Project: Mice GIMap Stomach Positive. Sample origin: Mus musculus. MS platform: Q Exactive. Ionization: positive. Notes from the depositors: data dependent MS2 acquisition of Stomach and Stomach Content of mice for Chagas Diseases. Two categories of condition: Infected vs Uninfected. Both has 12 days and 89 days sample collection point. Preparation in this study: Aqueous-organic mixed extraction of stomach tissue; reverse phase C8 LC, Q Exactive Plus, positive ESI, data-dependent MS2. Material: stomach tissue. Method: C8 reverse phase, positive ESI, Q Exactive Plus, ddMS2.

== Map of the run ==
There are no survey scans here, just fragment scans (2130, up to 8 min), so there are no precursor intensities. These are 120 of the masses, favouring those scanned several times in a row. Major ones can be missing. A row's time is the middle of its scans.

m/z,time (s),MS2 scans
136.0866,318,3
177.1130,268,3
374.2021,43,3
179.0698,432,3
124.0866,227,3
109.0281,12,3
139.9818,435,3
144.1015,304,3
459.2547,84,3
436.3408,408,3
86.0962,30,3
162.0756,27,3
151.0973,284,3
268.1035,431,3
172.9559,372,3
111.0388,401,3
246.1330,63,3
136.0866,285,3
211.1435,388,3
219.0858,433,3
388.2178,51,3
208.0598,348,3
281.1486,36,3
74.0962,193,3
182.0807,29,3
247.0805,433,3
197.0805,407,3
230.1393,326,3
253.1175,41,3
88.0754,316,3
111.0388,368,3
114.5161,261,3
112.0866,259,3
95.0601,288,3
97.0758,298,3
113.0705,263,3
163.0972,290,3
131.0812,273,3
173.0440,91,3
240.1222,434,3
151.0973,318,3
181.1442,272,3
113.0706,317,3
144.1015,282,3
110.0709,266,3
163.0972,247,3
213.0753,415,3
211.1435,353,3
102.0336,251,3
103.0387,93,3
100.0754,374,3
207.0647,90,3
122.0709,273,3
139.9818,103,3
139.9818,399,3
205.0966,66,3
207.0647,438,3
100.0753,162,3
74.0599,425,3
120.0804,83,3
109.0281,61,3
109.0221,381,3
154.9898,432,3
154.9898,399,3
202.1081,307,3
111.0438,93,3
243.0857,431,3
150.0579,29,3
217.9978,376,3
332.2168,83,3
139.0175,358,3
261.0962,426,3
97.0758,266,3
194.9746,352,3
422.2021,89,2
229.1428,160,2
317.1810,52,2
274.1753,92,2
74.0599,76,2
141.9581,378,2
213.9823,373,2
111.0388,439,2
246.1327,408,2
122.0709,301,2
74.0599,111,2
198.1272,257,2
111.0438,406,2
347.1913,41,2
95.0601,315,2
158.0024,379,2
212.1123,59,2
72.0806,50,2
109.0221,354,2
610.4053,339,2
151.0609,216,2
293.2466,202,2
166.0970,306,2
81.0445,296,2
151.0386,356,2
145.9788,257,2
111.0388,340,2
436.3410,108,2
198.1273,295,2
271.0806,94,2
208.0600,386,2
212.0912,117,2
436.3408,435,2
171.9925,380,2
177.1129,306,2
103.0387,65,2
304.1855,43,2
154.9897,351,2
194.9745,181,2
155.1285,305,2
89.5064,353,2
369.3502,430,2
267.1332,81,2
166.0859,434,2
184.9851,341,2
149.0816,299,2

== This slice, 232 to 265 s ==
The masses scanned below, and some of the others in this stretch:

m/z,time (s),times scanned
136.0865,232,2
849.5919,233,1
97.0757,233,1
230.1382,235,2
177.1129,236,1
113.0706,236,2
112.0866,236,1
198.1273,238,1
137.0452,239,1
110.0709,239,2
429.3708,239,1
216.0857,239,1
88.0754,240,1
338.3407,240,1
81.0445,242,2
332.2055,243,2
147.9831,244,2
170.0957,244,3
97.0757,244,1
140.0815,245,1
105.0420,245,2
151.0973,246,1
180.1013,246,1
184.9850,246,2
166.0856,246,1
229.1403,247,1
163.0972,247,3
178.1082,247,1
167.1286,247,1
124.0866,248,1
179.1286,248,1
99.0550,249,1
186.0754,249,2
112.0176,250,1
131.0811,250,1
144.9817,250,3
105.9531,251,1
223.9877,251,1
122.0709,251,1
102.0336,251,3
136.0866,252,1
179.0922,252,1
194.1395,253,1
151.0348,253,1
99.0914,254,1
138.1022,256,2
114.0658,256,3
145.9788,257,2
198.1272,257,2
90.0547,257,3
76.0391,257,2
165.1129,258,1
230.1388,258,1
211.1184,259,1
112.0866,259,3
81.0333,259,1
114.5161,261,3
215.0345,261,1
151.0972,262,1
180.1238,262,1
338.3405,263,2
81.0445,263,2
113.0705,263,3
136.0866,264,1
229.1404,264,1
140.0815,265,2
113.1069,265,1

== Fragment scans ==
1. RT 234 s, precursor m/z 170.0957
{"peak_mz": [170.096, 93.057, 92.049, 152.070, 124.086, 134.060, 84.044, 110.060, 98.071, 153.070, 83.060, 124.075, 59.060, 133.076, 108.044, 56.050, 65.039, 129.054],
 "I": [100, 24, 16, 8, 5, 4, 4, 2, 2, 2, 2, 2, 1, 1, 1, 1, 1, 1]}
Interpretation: Ion formula C12H12N+; adduct and structure open. Class: Benzene and substituted derivatives. A better scan would help confirm this.
Fragment ions: 56.050 C3H6N+; 65.039 C5H5+; 92.049 C6H6N+ loss of C6H6; 93.057 C6H7N+•; 153.070 C12H9+ loss of NH3; 170.096 C12H12N+ precursor

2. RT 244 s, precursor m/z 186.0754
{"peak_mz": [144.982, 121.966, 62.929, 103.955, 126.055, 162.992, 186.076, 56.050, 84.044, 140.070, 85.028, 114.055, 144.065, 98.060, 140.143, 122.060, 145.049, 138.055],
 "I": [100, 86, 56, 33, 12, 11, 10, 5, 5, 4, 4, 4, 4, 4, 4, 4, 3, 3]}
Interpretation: Best ion formula, uncertain: C8H12NO4+. Some main peaks are unassigned, so the spectrum may be mixed.

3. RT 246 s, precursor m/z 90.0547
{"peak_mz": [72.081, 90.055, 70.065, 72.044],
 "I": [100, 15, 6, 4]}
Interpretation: Ion formula C3H8NO2+; adduct and structure open. Some main peaks are unassigned, so the spectrum may be mixed.

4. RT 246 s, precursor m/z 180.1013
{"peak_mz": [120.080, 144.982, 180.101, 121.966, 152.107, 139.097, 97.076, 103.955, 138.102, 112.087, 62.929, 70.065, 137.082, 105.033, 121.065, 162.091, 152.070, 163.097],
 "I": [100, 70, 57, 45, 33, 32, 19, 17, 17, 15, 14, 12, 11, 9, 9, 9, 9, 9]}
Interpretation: C10H14NO2+; most likely C10H13NO2 as [M+H]+. No structure assigned.

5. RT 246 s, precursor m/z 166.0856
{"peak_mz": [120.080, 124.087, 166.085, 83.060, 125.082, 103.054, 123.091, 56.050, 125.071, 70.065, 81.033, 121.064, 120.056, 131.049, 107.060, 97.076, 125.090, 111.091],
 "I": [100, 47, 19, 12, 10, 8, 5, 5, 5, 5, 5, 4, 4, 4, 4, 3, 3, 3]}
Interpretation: [M+H]+ of C9H11NO2, probably Phenylalanine, NC(Cc1ccccc1)C(=O)O. Class: Carboxylic acids and derivatives.
Ranked candidates for C9H11NO2 [M+H]+: Phenylalanine, NC(Cc1ccccc1)C(=O)O: 87%; other: 13%
Fragment ions: 56.050 C3H6N+; 70.065 C4H8N+ loss of C5H4O2; 81.033 C5H5O+ loss of C4H7NO; 103.054 C8H7+ loss of CH5NO2; 120.080 C8H10N+ phenylalanine immonium; 121.064 C8H9O+ loss of CH3NO; 166.085 C9H12NO2+ precursor

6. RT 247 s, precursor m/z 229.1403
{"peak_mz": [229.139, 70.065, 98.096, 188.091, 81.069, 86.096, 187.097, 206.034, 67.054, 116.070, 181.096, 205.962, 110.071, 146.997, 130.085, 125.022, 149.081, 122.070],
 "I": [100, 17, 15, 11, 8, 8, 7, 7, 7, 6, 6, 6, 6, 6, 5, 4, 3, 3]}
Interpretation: By mass alone: 110.071 C5H8N3+, 98.096 C6H12N+, 86.096 C5H12N+, 70.065 C4H8N+. Commonly read as 110.071 (histidine immonium), 86.096 (leucine or isoleucine immonium), 70.065 (proline immonium), though other structures fit.

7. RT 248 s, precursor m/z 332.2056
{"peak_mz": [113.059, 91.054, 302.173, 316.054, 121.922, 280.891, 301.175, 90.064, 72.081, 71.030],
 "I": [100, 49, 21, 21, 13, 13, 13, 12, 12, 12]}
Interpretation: By mass alone: 113.059 C6H9O2+, 91.054 C7H7+, 72.081 C4H10N+. Commonly read as 91.054 (benzyl or tropylium), though other structures fit. Tentative formulas, best first: C16H30NO6+, score 0.29.

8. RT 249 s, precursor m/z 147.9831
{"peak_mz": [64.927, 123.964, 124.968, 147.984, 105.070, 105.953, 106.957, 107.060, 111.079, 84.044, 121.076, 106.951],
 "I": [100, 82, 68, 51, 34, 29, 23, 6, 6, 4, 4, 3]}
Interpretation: Likely inorganic or metal-containing ion.

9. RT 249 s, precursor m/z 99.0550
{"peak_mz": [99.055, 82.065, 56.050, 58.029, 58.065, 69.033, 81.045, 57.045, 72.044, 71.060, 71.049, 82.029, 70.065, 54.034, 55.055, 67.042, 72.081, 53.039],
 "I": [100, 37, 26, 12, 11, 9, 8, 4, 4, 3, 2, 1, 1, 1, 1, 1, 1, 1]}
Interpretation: Ion formula C4H7N2O+; adduct and structure open.

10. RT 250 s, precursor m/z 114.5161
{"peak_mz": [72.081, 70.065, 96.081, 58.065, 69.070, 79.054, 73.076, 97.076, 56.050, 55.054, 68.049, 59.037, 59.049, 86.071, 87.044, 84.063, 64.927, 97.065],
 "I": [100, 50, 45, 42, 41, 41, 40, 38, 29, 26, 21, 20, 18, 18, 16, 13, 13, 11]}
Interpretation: Unassigned.

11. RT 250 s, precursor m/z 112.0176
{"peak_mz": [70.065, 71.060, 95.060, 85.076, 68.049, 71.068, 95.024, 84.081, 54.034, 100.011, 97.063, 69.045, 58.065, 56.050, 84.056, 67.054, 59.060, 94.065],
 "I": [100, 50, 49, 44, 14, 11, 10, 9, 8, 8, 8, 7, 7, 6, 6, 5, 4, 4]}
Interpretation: No confident match or formula.

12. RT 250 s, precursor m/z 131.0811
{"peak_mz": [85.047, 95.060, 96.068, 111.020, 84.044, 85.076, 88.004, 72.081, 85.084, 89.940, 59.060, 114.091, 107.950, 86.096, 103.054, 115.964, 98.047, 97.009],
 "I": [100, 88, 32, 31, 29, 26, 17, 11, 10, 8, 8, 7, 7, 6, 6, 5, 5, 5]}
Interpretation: C5H11N2O2+; most likely C5H10N2O2 as [M+H]+. No structure assigned.
Fragment ions: 59.060 C2H7N2+ loss of C3H4O2; 72.081 C4H10N+ loss of CHNO2; 84.044 C4H6NO+ loss of CH5NO; 85.076 C4H9N2+ loss of CH2O2; 95.060 C5H7N2+ loss of 2 H2O

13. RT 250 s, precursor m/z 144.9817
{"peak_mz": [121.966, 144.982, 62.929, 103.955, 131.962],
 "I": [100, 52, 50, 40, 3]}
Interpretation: Likely inorganic or metal-containing ion.

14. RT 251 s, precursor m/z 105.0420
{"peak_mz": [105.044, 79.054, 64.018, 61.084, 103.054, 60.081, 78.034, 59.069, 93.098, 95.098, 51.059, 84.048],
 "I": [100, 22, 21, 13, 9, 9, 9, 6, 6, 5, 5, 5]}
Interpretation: Unassigned.

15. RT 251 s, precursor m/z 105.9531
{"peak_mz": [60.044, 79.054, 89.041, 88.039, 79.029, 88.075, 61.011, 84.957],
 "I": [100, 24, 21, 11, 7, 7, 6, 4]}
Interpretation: No confident match or formula.

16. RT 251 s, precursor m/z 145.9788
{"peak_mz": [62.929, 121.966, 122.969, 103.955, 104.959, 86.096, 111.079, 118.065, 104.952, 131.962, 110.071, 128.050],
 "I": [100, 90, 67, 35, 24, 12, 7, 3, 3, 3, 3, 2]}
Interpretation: Likely inorganic or metal-containing ion.

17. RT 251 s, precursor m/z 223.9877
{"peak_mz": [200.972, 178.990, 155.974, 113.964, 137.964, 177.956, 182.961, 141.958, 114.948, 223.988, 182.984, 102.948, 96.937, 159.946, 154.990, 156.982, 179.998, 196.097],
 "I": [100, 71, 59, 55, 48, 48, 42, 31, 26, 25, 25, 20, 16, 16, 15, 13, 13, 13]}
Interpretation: Likely inorganic or metal-containing ion.

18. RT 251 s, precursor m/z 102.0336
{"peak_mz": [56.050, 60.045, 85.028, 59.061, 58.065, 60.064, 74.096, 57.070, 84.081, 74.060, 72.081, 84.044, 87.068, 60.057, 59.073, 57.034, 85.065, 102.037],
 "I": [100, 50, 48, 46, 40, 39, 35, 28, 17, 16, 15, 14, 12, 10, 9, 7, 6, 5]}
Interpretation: Unassigned.

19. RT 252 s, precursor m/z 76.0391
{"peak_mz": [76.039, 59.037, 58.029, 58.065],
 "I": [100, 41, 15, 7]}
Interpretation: C2H6NO2+; most likely C2H5NO2 as [M+H]+. No structure assigned.
Ranked candidates for C2H5NO2 [M+H]+: aci-nitroethane, CC=[N+]([O-])O: 22%; Acetohydroxamic acid, CC(=O)NO: 11%; N-hydroxy-N-methylformamide, CN(O)C=O: 4%; N-methoxymethanimine oxide, C=[N+]([O-])OC: 3%; other: 60%
Fragment ions: 58.029 C2H4NO+ loss of H2O; 76.039 C2H6NO2+ precursor

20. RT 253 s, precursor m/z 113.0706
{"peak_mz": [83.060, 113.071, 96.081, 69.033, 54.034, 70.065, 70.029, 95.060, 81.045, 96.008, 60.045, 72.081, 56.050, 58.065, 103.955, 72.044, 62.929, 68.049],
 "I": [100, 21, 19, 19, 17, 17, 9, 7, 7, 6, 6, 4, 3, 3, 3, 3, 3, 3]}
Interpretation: C5H9N2O+; most likely C5H8N2O as [M+H]+. No structure assigned.
Ranked candidates for C5H8N2O [M+H]+: 2H-pyrimidin-1-ylmethanol, OCN1C=CC=NC1: 13%; other: 87%
Fragment ions: 54.034 C3H4N+ loss of C2H5NO; 60.045 C2H6NO+ loss of C3H3N; 69.033 C4H5O+ loss of CH4N2; 70.029 C3H4NO+ loss of C2H5N; 70.065 C4H8N+ loss of HNCO; 81.045 C4H5N2+ loss of CH4O; 83.060 C4H7N2+ loss of CH2O; 95.060 C5H7N2+ loss of H2O; 113.071 C5H9N2O+ precursor

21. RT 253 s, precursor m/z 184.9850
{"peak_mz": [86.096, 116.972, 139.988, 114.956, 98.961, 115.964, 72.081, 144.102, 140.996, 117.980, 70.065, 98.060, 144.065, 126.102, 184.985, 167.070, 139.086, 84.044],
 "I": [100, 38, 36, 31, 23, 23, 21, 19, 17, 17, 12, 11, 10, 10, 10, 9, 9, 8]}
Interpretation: Likely inorganic or metal-containing ion. A better scan would help confirm this.

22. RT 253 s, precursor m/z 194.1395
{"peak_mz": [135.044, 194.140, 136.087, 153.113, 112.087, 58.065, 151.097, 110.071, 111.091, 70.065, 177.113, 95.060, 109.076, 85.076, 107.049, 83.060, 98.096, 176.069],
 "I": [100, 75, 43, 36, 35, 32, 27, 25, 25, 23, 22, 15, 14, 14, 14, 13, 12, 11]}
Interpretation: Best ion formula, uncertain: C9H16N5+.
Fragment ions: 58.065 C3H8N+; 70.065 C4H8N+; 83.060 C4H7N2+; 85.076 C4H9N2+; 95.060 C5H7N2+ loss of C4H9N3; 98.096 C6H12N+ loss of C3H4N4; 109.076 C6H9N2+ loss of C3H7N3; 110.071 C5H8N3+ loss of C4H8N2; 111.091 C6H11N2+ loss of C3H5N3; 112.087 C5H10N3+ loss of C4H6N2; 136.087 C7H10N3+ loss of C2H6N2; 151.097 C7H11N4+ loss of C2H5N; 153.113 C7H13N4+ loss of C2H3N; 194.140 C9H16N5+ precursor

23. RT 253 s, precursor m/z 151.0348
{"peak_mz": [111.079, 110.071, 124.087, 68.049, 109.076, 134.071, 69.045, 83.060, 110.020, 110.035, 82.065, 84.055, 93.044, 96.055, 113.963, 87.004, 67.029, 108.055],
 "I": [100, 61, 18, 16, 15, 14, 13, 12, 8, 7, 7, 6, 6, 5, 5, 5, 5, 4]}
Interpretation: By mass alone: 84.055 C3H6N3+.

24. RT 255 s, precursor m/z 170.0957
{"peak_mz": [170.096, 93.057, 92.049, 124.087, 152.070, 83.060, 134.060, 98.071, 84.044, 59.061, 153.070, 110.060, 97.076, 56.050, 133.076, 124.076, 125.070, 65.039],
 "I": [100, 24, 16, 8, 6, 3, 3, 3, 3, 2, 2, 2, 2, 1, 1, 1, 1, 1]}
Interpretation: Ion formula C12H12N+; adduct and structure open. A better scan would help confirm this.
Fragment ions: 56.050 C3H6N+; 65.039 C5H5+; 92.049 C6H6N+ loss of C6H6; 93.057 C6H7N+•; 153.070 C12H9+ loss of NH3; 170.096 C12H12N+ precursor

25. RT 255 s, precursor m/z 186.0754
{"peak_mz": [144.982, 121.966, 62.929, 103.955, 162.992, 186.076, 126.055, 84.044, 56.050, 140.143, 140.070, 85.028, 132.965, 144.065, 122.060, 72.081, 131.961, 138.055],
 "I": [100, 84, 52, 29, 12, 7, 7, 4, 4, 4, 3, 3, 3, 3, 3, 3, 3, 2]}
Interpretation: Best ion formula, uncertain: C8H12NO4+. Some main peaks are unassigned, so the spectrum may be mixed.

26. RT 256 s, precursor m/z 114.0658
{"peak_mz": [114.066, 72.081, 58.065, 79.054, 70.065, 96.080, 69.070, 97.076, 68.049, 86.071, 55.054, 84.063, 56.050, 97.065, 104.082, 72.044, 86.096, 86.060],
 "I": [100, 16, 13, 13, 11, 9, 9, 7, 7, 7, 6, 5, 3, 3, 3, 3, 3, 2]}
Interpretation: Ion formula C4H8N3O+; adduct and structure open.

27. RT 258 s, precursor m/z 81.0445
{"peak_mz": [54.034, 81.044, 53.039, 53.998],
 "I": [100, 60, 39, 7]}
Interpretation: C4H5N2+; most likely C4H4N2 as [M+H]+. No structure assigned.
Ranked candidates: Pyrimidine, c1cncnc1 as [M+H]+: 18%; 1H-imidazol-5-ylmethanol, OCc1cnc[nH]1 as [M+H-H2O]+: 7%; Pyrazine, c1cnccn1 as [M+H]+: 3%; other: 72%
Fragment ions: 54.034 C3H4N+ loss of HCN; 81.044 C4H5N2+ precursor

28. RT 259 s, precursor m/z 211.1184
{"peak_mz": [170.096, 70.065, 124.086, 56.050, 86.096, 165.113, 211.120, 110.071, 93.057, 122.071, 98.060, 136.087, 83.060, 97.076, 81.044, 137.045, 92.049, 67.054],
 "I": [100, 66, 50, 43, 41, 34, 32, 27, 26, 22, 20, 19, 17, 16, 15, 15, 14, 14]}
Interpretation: Best ion formula, uncertain: C9H15N4O2+.
Fragment ions: 56.050 C3H6N+; 67.054 C5H7+; 70.065 C4H8N+; 81.044 C4H5N2+; 83.060 C4H7N2+; 86.096 C5H12N+; 92.049 C6H6N+; 93.057 C6H7N+•; 97.076 C5H9N2+; 98.060 C5H8NO+; 110.071 C5H8N3+; 122.071 C6H8N3+ loss of C3H7NO2; 124.086 C6H10N3+ loss of C3H5NO2; 136.087 C7H10N3+ loss of C2H5NO2; 137.045 C5H5N4O+ loss of C4H10O; 165.113 C8H13N4+ loss of CH2O2; 211.120 C9H15N4O2+ precursor

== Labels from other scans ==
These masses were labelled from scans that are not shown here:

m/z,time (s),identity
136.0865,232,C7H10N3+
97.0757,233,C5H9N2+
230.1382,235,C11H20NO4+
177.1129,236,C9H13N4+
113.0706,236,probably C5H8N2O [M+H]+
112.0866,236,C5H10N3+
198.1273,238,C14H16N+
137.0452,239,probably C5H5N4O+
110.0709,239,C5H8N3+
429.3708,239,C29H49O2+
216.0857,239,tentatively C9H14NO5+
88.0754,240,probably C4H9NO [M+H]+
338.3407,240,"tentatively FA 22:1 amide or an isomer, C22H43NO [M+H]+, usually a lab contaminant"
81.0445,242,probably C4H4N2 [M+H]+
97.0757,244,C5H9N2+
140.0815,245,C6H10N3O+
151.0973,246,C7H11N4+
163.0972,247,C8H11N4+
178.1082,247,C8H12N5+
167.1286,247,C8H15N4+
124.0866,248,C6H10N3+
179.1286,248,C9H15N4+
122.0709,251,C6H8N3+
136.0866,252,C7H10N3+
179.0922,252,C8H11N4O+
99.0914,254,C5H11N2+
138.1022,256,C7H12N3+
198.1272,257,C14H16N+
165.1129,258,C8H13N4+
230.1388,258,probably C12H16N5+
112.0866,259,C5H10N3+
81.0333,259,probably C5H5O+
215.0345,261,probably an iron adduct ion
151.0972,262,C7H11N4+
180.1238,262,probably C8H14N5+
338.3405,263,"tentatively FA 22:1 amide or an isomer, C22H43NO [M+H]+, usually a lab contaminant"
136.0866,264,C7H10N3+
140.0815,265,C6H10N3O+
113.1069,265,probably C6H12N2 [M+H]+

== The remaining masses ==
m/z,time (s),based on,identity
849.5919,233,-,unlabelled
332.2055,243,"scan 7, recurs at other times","unlabelled (perhaps background, or a peak's tail)"
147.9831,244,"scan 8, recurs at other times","probably an inorganic or metal-containing ion (perhaps background, or a peak's tail)"
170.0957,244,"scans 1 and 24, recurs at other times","probably C12H12N+ (perhaps background, or a peak's tail)"
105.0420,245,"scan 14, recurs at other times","unlabelled (perhaps background, or a peak's tail)"
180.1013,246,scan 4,probably C10H13NO2 [M+H]+
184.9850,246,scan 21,probably an inorganic or metal-containing ion
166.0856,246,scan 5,"likely Phenylalanine, C9H11NO2 [M+H]+"
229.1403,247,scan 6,unlabelled
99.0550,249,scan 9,probably C4H7N2O+
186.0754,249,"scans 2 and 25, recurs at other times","tentatively C8H12NO4+ (the spectrum may be mixed) (perhaps background, or a peak's tail)"
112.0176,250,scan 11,unlabelled
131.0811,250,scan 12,probably C5H10N2O2 [M+H]+
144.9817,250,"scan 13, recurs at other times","probably an inorganic or metal-containing ion (perhaps background, or a peak's tail)"
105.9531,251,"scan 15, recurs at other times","unlabelled (perhaps background, or a peak's tail)"
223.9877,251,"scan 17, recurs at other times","probably an inorganic or metal-containing ion (perhaps background, or a peak's tail)"
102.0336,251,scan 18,unlabelled
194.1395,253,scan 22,tentatively C9H16N5+
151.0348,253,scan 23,unlabelled
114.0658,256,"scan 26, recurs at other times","probably C4H8N3O+ (perhaps background, or a peak's tail)"
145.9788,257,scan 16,probably an inorganic or metal-containing ion
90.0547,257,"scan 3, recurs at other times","probably C3H8NO2+ (the spectrum may be mixed) (perhaps background, or a peak's tail)"
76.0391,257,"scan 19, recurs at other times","probably C2H5NO2 [M+H]+ (perhaps background, or a peak's tail)"
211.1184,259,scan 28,tentatively C9H15N4O2+
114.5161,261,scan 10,unlabelled
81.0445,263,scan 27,probably C4H4N2 [M+H]+
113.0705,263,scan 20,probably C5H8N2O [M+H]+
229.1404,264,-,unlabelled